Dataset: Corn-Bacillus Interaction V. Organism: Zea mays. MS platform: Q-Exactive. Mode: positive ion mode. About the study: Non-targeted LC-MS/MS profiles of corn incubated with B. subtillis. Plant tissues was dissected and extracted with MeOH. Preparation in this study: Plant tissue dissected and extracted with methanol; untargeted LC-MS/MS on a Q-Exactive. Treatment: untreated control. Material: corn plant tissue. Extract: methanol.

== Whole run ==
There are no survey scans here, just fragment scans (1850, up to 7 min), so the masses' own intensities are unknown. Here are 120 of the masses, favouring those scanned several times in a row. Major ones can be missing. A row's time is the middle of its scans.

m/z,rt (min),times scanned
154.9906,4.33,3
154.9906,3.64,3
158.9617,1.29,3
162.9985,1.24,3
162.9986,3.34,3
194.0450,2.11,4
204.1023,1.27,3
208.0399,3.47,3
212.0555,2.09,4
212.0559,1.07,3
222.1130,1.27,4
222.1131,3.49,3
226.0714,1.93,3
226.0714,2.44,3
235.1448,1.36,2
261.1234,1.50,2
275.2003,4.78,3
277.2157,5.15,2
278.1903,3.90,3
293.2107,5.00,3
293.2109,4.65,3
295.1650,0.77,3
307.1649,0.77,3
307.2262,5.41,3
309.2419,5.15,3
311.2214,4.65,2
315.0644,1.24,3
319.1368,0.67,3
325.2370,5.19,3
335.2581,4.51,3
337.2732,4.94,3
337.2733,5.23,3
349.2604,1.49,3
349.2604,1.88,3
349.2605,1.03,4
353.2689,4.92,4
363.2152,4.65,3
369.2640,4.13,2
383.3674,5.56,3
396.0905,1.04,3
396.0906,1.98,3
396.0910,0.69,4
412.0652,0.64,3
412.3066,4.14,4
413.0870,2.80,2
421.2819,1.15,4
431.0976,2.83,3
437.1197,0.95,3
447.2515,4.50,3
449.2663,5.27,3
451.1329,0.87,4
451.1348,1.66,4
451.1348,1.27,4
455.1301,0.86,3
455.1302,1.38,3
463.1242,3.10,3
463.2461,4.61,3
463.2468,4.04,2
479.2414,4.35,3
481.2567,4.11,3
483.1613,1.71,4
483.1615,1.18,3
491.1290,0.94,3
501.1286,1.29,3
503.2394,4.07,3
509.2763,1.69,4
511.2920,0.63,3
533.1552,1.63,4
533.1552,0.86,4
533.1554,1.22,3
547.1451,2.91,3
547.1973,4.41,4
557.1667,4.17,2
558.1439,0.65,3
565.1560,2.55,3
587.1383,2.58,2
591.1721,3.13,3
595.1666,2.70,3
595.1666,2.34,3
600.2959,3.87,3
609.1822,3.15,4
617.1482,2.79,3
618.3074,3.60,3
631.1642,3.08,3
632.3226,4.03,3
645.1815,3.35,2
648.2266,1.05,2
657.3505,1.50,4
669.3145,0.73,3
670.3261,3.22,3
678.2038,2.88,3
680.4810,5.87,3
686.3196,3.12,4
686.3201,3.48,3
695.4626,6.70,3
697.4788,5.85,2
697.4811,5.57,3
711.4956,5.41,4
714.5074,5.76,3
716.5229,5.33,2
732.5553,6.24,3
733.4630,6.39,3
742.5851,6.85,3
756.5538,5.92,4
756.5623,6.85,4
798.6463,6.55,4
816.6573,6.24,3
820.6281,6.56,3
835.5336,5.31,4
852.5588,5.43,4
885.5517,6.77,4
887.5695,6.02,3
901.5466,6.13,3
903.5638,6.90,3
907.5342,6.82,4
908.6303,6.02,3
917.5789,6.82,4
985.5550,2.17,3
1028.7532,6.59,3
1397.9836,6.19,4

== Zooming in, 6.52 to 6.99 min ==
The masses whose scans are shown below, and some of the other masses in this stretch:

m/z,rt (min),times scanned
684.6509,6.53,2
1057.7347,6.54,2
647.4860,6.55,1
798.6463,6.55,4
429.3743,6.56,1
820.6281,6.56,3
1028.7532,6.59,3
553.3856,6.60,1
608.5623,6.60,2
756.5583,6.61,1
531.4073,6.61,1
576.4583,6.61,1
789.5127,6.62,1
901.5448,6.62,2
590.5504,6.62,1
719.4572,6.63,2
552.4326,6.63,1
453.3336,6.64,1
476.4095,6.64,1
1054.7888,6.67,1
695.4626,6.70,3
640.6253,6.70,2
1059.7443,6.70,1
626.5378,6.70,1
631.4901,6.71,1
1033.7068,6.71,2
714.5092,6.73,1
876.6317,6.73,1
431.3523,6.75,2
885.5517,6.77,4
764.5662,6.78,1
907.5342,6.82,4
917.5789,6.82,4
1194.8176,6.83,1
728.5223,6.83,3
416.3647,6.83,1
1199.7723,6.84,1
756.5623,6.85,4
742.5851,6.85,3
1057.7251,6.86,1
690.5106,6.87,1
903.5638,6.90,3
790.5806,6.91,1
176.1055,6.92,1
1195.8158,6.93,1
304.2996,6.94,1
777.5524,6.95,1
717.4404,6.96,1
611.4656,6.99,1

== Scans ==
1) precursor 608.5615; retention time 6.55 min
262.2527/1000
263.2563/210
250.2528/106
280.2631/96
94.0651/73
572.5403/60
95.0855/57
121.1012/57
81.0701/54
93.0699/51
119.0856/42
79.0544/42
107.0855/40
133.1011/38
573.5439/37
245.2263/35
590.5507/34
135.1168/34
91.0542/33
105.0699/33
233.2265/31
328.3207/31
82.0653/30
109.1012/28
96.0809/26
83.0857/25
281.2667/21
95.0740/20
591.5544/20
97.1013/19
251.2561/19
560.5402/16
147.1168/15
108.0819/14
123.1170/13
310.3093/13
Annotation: A weak lead: Cer 38:2;O3, C38H73NO4, [M+H]+.
Peak formulas, by exact mass:
m/z 572.5403 C38H70NO2+ loss of 2 H2O
m/z 280.2631 C18H34NO+
m/z 262.2527 C18H32N+
m/z 250.2528 C17H32N+
m/z 121.1012 C9H13+
m/z 119.0856 C9H11+
m/z 107.0855 C8H11+
m/z 95.0855 C7H11+
m/z 94.0651 C6H8N+
m/z 93.0699 C7H9+
m/z 81.0701 C6H9+
m/z 79.0544 C6H7+

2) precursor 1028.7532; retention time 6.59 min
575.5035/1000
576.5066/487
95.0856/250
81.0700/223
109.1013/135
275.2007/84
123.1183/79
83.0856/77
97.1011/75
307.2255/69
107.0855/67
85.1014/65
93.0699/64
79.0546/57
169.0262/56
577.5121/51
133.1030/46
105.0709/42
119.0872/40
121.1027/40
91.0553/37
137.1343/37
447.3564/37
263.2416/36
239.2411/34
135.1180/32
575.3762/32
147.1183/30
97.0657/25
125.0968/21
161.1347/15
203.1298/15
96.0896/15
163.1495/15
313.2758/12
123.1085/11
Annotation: Small ions: 109.1013 C8H13+, 107.0855 C8H11+, 97.1011 C7H13+, 95.0856 C7H11+, 93.0699 C7H9+, 85.1014 C6H13+, 83.0856 C6H11+, 81.0700 C6H9+, 79.0546 C6H7+. Formula: undetermined. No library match.

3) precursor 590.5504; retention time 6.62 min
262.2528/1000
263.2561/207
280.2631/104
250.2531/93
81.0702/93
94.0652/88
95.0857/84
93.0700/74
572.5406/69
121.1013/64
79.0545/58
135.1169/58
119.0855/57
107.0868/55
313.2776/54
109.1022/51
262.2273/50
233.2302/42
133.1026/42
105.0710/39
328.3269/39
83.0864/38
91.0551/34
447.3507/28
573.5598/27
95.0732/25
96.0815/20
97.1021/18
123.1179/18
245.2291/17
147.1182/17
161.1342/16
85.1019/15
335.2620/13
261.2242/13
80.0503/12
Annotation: Comes out with scan 1, and together they fit one molecule, C38H73NO4, as [M+H]+ there and [M+H-H2O]+ here. Going by this scan only: A weak lead: Cer 38:3;O2, C38H71NO3, [M+H]+.
Peak formulas, by exact mass:
m/z 572.5406 C38H70NO2+ loss of H2O
m/z 280.2631 C18H34NO+
m/z 262.2528 C18H32N+
m/z 250.2531 C17H32N+
m/z 135.1169 C10H15+
m/z 121.1013 C9H13+
m/z 119.0855 C9H11+
m/z 109.1022 C8H13+
m/z 95.0857 C7H11+
m/z 94.0652 C6H8N+
m/z 93.0700 C7H9+
m/z 81.0702 C6H9+
m/z 79.0545 C6H7+

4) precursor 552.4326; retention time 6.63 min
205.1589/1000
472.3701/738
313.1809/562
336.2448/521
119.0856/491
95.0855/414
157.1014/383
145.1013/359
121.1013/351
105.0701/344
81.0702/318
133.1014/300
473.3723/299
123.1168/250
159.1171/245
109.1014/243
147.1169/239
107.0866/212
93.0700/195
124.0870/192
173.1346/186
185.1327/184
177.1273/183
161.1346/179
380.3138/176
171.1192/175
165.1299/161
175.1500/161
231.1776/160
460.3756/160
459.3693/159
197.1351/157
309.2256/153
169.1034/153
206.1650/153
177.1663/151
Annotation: Small ions: 159.1171 C12H15+, 157.1014 C12H13+, 147.1169 C11H15+, 145.1013 C11H13+, 133.1014 C10H13+, 123.1168 C9H15+, 121.1013 C9H13+, 119.0856 C9H11+, 109.1014 C8H13+, 107.0866 C8H11+, 105.0701 C8H9+, 95.0855 C7H11+, 93.0700 C7H9+, 81.0702 C6H9+. Formula: undetermined. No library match.

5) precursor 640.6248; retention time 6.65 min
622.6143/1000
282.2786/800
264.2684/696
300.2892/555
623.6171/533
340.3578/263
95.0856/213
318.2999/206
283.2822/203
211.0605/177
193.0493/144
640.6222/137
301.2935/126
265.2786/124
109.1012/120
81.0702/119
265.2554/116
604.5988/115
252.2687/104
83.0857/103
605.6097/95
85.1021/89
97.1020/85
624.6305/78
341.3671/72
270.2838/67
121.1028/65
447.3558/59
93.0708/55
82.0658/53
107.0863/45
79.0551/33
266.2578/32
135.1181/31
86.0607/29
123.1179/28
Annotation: Probably Cer 40:0;O3, C40H81NO4, as [M+H]+.
Peak formulas, by exact mass:
m/z 640.6222 C40H82NO4+ precursor
m/z 622.6143 C40H80NO3+ loss of H2O
m/z 340.3578 C22H46NO+
m/z 318.2999 C18H40NO3+
m/z 300.2892 C18H38NO2+
m/z 282.2786 C18H36NO+
m/z 264.2684 C18H34N+
m/z 252.2687 C17H34N+
m/z 109.1012 C8H13+
m/z 107.0863 C8H11+
m/z 97.1020 C7H13+
m/z 95.0856 C7H11+
m/z 93.0708 C7H9+
m/z 85.1021 C6H13+
m/z 83.0857 C6H11+
m/z 82.0658 C5H8N+
m/z 81.0702 C6H9+

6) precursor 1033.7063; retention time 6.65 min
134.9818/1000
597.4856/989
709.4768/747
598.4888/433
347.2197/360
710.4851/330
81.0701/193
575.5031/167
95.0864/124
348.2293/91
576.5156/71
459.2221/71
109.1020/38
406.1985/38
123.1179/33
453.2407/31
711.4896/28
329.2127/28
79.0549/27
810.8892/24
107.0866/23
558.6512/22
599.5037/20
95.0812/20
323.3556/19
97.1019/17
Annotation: Small ions: 95.0864 C7H11+, 81.0701 C6H9+. Formula: undetermined. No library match.

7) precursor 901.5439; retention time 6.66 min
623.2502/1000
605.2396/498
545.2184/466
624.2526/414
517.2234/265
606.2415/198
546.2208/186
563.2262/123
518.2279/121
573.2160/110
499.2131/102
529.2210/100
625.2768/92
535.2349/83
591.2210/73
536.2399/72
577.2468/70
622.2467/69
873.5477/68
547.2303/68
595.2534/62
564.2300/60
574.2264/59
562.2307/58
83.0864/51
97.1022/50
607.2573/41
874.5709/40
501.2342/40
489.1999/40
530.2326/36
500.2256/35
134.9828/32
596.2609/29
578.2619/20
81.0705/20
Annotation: C55H73N4O7+; most likely C55H72N4O7 as [M+H]+. No structure assigned.
Possible structures for C55H72N4O7 [M+H]+ (probability):
C=Cc1c(C)c2cc3nc(c4c5[nH]c(cc6nc(cc1[nH]2)C(C=O)=C6CC)c(C)c5C(=O)C4(O)C(=O)OC)C(CCC(=O)OCC=C(C)CCCC(C)CCCC(C)CCCC(C)C)C3C: 0.25
other: 0.75
Peak formulas, by exact mass:
m/z 873.5477 C54H73N4O6+ loss of CO
m/z 623.2502 C35H35N4O7+
m/z 607.2573 C35H35N4O6+
m/z 605.2396 C35H33N4O6+
m/z 595.2534 C34H35N4O6+
m/z 591.2210 C34H31N4O6+
m/z 577.2468 C34H33N4O5+
m/z 574.2264 C36H32NO6+
m/z 573.2160 C34H29N4O5+
m/z 563.2262 C33H31N4O5+
m/z 562.2307 C34H32N3O5+
m/z 545.2184 C33H29N4O4+
m/z 535.2349 C32H31N4O4+
m/z 501.2342 C25H33N4O7+
m/z 97.1022 C7H13+
m/z 83.0864 C6H11+

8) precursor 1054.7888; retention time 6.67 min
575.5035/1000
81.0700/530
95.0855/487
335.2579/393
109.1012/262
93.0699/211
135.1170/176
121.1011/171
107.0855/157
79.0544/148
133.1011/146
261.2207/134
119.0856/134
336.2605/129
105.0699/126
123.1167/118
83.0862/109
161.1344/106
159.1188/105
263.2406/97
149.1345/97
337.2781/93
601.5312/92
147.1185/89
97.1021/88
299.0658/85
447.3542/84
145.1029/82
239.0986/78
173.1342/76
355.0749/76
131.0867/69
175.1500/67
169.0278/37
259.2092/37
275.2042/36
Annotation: Small ions: 135.1170 C10H15+, 133.1011 C10H13+, 123.1167 C9H15+, 121.1011 C9H13+, 119.0856 C9H11+, 109.1012 C8H13+, 107.0855 C8H11+, 105.0699 C8H9+, 97.1021 C7H13+, 95.0855 C7H11+, 93.0699 C7H9+, 83.0862 C6H11+, 81.0700 C6H9+, 79.0544 C6H7+. Formula: undetermined. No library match.

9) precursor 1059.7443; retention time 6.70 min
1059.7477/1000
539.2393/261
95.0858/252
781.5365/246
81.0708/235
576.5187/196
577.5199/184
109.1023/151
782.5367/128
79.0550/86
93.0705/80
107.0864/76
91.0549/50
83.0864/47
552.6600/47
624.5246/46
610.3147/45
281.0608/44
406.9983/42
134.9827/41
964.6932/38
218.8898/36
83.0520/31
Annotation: Small ions: 109.1023 C8H13+, 107.0864 C8H11+, 95.0858 C7H11+, 93.0705 C7H9+, 91.0549 C7H7+, 83.0864 C6H11+, 81.0708 C6H9+, 79.0550 C6H7+. Formula: undetermined. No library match.

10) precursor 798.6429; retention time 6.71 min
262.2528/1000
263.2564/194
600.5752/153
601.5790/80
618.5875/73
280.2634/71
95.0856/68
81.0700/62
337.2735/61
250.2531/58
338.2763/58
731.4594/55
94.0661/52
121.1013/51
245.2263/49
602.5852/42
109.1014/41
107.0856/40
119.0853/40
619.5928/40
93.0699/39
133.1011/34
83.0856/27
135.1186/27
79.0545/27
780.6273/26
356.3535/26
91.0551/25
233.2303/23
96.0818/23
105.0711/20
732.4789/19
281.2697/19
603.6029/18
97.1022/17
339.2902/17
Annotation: A weak lead: HexCer 40:2;O3, C46H87NO9, [M+H]+. A better scan would help confirm this.
Peak formulas, by exact mass:
m/z 602.5852 C40H76NO2+ loss of C6H12O7
m/z 601.5790 C37H77O5+ loss of C9H11NO4
m/z 600.5752 C40H74NO2+ loss of C6H14O7
m/z 337.2735 C21H37O3+
m/z 280.2634 C18H34NO+
m/z 262.2528 C18H32N+
m/z 250.2531 C17H32N+
m/z 245.2263 C18H29+
m/z 121.1013 C9H13+
m/z 109.1014 C8H13+
m/z 95.0856 C7H11+
m/z 94.0661 C6H8N+
m/z 81.0700 C6H9+

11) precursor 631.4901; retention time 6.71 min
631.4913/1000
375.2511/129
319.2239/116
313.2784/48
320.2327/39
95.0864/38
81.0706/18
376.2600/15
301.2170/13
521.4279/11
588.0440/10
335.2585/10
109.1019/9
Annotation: Best ion formula, uncertain: C37H68NaO6+.
Peak formulas, by exact mass:
m/z 631.4913 C37H68NaO6+ precursor
m/z 375.2511 C21H36NaO4+
m/z 335.2585 C21H35O3+
m/z 319.2239 C18H32NaO3+
m/z 301.2170 C20H29O2+
m/z 109.1019 C8H13+
m/z 95.0864 C7H11+
m/z 81.0706 C6H9+

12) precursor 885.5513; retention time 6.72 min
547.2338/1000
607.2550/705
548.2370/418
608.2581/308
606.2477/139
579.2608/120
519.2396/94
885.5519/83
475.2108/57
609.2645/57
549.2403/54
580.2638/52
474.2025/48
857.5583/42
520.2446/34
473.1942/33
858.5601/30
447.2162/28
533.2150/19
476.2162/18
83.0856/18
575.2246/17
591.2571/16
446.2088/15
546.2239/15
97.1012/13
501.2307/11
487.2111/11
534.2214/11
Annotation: C55H73N4O6+; most likely C55H72N4O6 as [M+H]+. No structure assigned. Likely class: Tetrapyrroles and derivatives.
Peak formulas, by exact mass:
m/z 885.5519 C55H73N4O6+ precursor
m/z 857.5583 C54H73N4O5+ loss of CO
m/z 607.2550 C35H35N4O6+
m/z 606.2477 C35H34N4O6+•
m/z 579.2608 C34H35N4O5+
m/z 547.2338 C33H31N4O4+
m/z 519.2396 C32H31N4O3+
m/z 474.2025 C27H28N3O5+

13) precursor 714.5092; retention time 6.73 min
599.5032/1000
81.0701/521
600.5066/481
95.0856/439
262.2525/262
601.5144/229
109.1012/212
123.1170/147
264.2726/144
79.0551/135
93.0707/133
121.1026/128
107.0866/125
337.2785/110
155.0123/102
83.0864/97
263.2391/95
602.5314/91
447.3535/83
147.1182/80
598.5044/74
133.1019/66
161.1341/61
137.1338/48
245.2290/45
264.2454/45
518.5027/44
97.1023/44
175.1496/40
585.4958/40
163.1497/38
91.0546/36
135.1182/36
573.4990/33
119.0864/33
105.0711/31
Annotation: Best ion formula, uncertain: C39H73NO8P+.
Peak formulas, by exact mass:
m/z 337.2785 C24H35N+•
m/z 262.2525 C18H32N+
m/z 133.1019 C10H13+
m/z 123.1170 C9H15+
m/z 109.1012 C8H13+
m/z 107.0866 C8H11+
m/z 97.1023 C7H13+
m/z 95.0856 C7H11+
m/z 93.0707 C7H9+
m/z 83.0864 C6H11+
m/z 81.0701 C6H9+
m/z 79.0551 C6H7+

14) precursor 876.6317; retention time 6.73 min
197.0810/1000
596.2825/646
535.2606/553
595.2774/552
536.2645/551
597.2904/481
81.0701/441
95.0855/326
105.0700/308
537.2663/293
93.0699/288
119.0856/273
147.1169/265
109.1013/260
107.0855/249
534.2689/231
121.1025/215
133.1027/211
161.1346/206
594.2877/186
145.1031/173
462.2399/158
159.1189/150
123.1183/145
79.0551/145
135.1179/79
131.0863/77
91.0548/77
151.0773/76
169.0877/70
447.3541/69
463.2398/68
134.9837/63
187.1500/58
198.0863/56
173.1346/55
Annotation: Small ions: 147.1169 C11H15+, 135.1179 C10H15+, 131.0863 C10H11+, 119.0856 C9H11+, 109.1013 C8H13+, 107.0855 C8H11+, 105.0700 C8H9+, 95.0855 C7H11+, 93.0699 C7H9+, 91.0548 C7H7+, 81.0701 C6H9+, 79.0551 C6H7+. Formula: undetermined. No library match.

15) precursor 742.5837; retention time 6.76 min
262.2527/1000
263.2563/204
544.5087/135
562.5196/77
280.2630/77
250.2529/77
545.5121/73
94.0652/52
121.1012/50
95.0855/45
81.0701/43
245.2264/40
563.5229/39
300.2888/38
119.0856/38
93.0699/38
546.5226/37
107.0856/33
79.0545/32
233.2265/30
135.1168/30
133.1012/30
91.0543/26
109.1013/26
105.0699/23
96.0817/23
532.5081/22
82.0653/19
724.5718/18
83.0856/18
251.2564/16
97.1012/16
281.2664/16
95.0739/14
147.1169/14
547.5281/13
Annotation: Lipid HexCer 36:2;O3 (C42H79NO9, [M+H]+); chains and positions are not fixed.
Peak formulas, by exact mass:
m/z 562.5196 C36H68NO3+ loss of C6H12O6
m/z 545.5121 C33H69O5+ loss of C9H11NO4
m/z 544.5087 C36H66NO2+ loss of C6H14O7
m/z 280.2630 C18H34NO+
m/z 262.2527 C18H32N+
m/z 250.2529 C17H32N+
m/z 245.2264 C18H29+
m/z 121.1012 C9H13+
m/z 95.0855 C7H11+
m/z 94.0652 C6H8N+
m/z 81.0701 C6H9+

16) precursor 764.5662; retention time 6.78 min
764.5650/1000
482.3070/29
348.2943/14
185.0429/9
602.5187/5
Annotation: Appears at about the same time as scan 15, and together they fit one molecule, C42H79NO9, as [M+H]+ there and [M+Na]+ here. Probably HexCer 36:2;O3, C42H79NO9, as [M+Na]+. A better scan would help confirm this.
Peak formulas, by exact mass:
m/z 764.5650 C42H79NNaO9+ precursor
m/z 482.3070 C24H45NNaO7+
m/z 185.0429 C6H10NaO5+

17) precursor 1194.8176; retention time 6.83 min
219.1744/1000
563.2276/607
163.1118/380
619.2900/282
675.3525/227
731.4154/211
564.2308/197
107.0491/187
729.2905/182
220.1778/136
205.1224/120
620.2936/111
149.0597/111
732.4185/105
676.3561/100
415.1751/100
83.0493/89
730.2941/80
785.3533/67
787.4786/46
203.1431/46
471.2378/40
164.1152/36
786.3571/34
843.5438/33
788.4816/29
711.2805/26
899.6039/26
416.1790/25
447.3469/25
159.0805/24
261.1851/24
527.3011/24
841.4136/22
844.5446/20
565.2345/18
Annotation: [M+NH4]+ of C73H108O12, probably Antioxidant 1010, CC(C)(C)c1cc(CCC(=O)OCC(COC(=O)CCc2cc(C(C)(C)C)c(O)c(C(C)(C)C)c2)(COC(=O)CCc2cc(C(C)(C)C)c(O)c(C(C)(C)C)c2)COC(=O)CCc2cc(C(C)(C)C)c(O)c(C(C)(C)C)c2)cc(C(C)(C)C)c1O.
Possible structures for C73H108O12 [M+NH4]+ (probability):
Antioxidant 1010, CC(C)(C)c1cc(CCC(=O)OCC(COC(=O)CCc2cc(C(C)(C)C)c(O)c(C(C)(C)C)c2)(COC(=O)CCc2cc(C(C)(C)C)c(O)c(C(C)(C)C)c2)COC(=O)CCc2cc(C(C)(C)C)c(O)c(C(C)(C)C)c2)cc(C(C)(C)C)c1O: 0.84
other: 0.16
Peak formulas, by exact mass:
m/z 787.4786 C48H67O9+
m/z 785.3533 C45H53O12+
m/z 731.4154 C44H59O9+
m/z 729.2905 C41H45O12+
m/z 675.3525 C40H51O9+
m/z 471.2378 C27H35O7+
m/z 415.1751 C23H27O7+
m/z 219.1744 C15H23O+ (piece *Cc1cc(C(C)(C)C)c(O)c(C(C)(C)C)c1)
m/z 205.1224 C13H17O2+
m/z 203.1431 C14H19O+
m/z 163.1118 C11H15O+
m/z 149.0597 C9H9O2+
m/z 107.0491 C7H7O+ hydroxybenzyl
m/z 83.0493 C5H7O+

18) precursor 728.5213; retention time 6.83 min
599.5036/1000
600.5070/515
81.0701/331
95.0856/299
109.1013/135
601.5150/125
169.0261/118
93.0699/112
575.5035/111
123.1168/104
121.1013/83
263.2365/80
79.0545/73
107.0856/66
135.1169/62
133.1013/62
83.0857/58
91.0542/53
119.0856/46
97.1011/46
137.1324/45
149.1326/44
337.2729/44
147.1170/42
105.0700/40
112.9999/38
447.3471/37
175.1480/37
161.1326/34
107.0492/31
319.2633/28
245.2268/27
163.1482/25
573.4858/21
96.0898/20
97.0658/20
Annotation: [M+NH4]+ of C40H71O8P; probably CCCCCC=CCC=CCCCCCCCC(=O)OCC(COP(=O)(O)OC)OC(=O)CCCCCCCC=CCC=CCCCCC or a near isomer.
Peak formulas, by exact mass:
m/z 599.5036 C39H67O4+
m/z 575.5035 C37H67O4+ loss of C3H8NO4P
m/z 337.2729 C21H37O3+
m/z 263.2365 C18H31O+
m/z 169.0261 C4H10O5P+
m/z 149.1326 C11H17+
m/z 147.1170 C11H15+
m/z 137.1324 C10H17+
m/z 135.1169 C10H15+
m/z 133.1013 C10H13+
m/z 123.1168 C9H15+
m/z 121.1013 C9H13+
m/z 119.0856 C9H11+
m/z 109.1013 C8H13+
m/z 107.0856 C8H11+
m/z 97.1011 C7H13+
m/z 95.0856 C7H11+
m/z 93.0699 C7H9+
m/z 91.0542 C7H7+
m/z 83.0857 C6H11+
m/z 81.0701 C6H9+
m/z 79.0545 C6H7+

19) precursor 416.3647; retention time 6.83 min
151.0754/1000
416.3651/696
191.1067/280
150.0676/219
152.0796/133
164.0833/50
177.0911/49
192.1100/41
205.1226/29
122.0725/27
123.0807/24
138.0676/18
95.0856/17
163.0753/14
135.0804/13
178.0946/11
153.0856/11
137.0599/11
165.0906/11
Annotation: Tentative formulas, best first: C24H51NO2P+, score 0.11. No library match.

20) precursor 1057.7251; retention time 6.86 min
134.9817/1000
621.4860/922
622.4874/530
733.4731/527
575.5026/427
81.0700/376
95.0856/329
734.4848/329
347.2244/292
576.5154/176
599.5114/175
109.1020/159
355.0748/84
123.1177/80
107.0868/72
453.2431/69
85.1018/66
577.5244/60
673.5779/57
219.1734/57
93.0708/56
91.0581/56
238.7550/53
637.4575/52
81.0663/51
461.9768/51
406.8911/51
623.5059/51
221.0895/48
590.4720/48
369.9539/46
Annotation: Small ions: 123.1177 C9H15+, 109.1020 C8H13+, 95.0856 C7H11+, 93.0708 C7H9+, 85.1018 C6H13+, 81.0700 C6H9+. Formula: undetermined. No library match.

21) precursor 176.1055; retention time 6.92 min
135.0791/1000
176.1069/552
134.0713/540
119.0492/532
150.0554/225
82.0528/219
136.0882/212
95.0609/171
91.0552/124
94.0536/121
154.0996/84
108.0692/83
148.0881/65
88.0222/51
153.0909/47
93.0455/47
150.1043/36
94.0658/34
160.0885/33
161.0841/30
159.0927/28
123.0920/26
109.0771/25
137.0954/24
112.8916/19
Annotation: Best ion formula, uncertain: C11H14NO+.

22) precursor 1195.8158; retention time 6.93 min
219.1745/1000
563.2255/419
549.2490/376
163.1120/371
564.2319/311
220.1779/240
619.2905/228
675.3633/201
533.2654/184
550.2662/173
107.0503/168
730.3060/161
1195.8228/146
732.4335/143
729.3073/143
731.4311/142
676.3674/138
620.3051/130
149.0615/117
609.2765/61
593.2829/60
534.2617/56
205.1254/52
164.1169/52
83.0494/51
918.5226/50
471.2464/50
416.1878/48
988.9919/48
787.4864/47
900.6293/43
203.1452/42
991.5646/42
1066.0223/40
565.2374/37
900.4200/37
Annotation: Best ion formula, uncertain: C73H112NO12+. The selected precursor is its M+1 isotope peak.

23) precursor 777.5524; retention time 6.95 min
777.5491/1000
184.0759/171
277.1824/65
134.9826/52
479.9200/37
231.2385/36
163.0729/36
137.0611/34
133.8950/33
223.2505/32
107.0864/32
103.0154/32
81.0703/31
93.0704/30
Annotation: Small ions: 107.0864 C8H11+, 93.0704 C7H9+, 81.0703 C6H9+. Formula: undetermined. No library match.

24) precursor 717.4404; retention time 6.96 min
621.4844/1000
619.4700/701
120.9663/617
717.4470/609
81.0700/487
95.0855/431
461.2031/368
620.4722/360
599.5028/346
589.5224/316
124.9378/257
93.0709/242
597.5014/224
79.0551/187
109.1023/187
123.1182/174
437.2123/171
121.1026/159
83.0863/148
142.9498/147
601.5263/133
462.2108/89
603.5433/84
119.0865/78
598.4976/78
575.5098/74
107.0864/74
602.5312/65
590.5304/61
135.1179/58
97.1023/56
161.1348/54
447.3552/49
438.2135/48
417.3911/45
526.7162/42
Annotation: Small ions: 135.1179 C10H15+, 119.0865 C9H11+, 109.1023 C8H13+, 107.0864 C8H11+, 95.0855 C7H11+, 93.0709 C7H9+, 83.0863 C6H11+, 81.0700 C6H9+, 79.0551 C6H7+. Formula: undetermined. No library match.

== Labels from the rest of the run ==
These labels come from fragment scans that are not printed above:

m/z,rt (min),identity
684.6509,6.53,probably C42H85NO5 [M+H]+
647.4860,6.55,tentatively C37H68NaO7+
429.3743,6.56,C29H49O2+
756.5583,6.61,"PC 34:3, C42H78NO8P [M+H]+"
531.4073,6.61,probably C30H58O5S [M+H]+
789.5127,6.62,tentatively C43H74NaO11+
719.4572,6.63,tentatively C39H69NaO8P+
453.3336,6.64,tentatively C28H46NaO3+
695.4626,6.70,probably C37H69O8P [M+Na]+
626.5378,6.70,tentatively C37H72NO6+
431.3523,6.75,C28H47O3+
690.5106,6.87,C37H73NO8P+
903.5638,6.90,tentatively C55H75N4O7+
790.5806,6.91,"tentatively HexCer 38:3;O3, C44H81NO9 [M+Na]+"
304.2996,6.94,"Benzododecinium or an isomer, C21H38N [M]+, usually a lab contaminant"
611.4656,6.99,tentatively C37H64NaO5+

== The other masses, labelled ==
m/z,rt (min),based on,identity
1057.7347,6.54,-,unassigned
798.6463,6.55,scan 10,"tentatively HexCer 40:2;O3, C46H87NO9 [M+H]+"
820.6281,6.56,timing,probably [M+Na]+ of the molecule that gives 798.6463 (tentatively HexCer 40:2;O3)
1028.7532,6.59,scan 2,unassigned
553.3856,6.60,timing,probably [M+Na]+ of the molecule that gives 531.4073 (C30H58O5S)
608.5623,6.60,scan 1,"tentatively Cer 38:2;O3, C38H73NO4 [M+H]+"
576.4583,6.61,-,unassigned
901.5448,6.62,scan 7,probably C55H72N4O7 [M+H]+
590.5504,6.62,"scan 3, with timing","tentatively Cer 38:3;O2, C38H71NO3 [M+H]+, though it may just be [M+H-H2O]+ of the molecule that gives 608.5623 (tentatively Cer 38:2;O3)"
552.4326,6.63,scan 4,unassigned
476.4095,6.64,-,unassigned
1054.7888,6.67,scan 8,unassigned
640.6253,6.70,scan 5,"likely Cer 40:0;O3, C40H81NO4 [M+H]+"
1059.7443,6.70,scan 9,unassigned
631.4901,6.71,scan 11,tentatively C37H68NaO6+
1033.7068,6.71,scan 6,unassigned
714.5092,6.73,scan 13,tentatively C39H73NO8P+
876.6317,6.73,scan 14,unassigned
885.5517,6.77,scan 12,probably C55H72N4O6 [M+H]+
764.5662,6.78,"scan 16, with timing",probably [M+Na]+ of the molecule that gives 742.5851 (HexCer 36:2;O3)
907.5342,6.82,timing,probably [M+Na]+ of the molecule that gives 885.5517 (C55H72N4O6)
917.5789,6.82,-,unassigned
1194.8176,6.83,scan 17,"likely Antioxidant 1010, C73H108O12 [M+NH4]+, usually a lab contaminant"
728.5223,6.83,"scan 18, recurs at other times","likely CCCCCC=CCC=CCCCCCCCC(=O)OCC(COP(=O)(O)OC)OC(=O)CCCCCCCC=CCC=CCCCCC or an isomer, C40H71O8P [M+NH4]+ (perhaps background, or a peak's tail)"
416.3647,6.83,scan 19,unassigned
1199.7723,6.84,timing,"probably [M+Na]+ of the molecule that gives 1194.8176 (likely Antioxidant 1010), usually a lab contaminant"
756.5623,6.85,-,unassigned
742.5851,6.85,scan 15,"HexCer 36:2;O3, C42H79NO9 [M+H]+"
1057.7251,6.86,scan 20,unassigned
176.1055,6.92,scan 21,tentatively C11H14NO+
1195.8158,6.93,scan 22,perhaps an isotope peak of C73H112NO12+
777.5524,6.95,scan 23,unassigned
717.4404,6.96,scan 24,unassigned

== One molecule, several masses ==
- At 6.55 min, 2 masses probably come from one molecule, tentatively HexCer 40:2;O3 (C46H87NO9): 798.6463 [M+H]+ and 820.6281 [M+Na]+.
- At 6.61 min, 2 masses probably come from one molecule, C30H58O5S: 531.4073 [M+H]+ and 553.3856 [M+Na]+.
- At 6.77 min, 2 masses probably come from one molecule, C55H72N4O6: 885.5517 [M+H]+ and 907.5342 [M+Na]+.
- At 6.83 min, 2 masses probably come from one molecule, likely Antioxidant 1010 (C73H108O12), usually a lab contaminant: 1194.8176 [M+NH4]+ and 1199.7723 [M+Na]+.
- At 6.85 min, 2 masses probably come from one molecule, HexCer 36:2;O3 (C42H79NO9): 742.5851 [M+H]+ and 764.5662 [M+Na]+.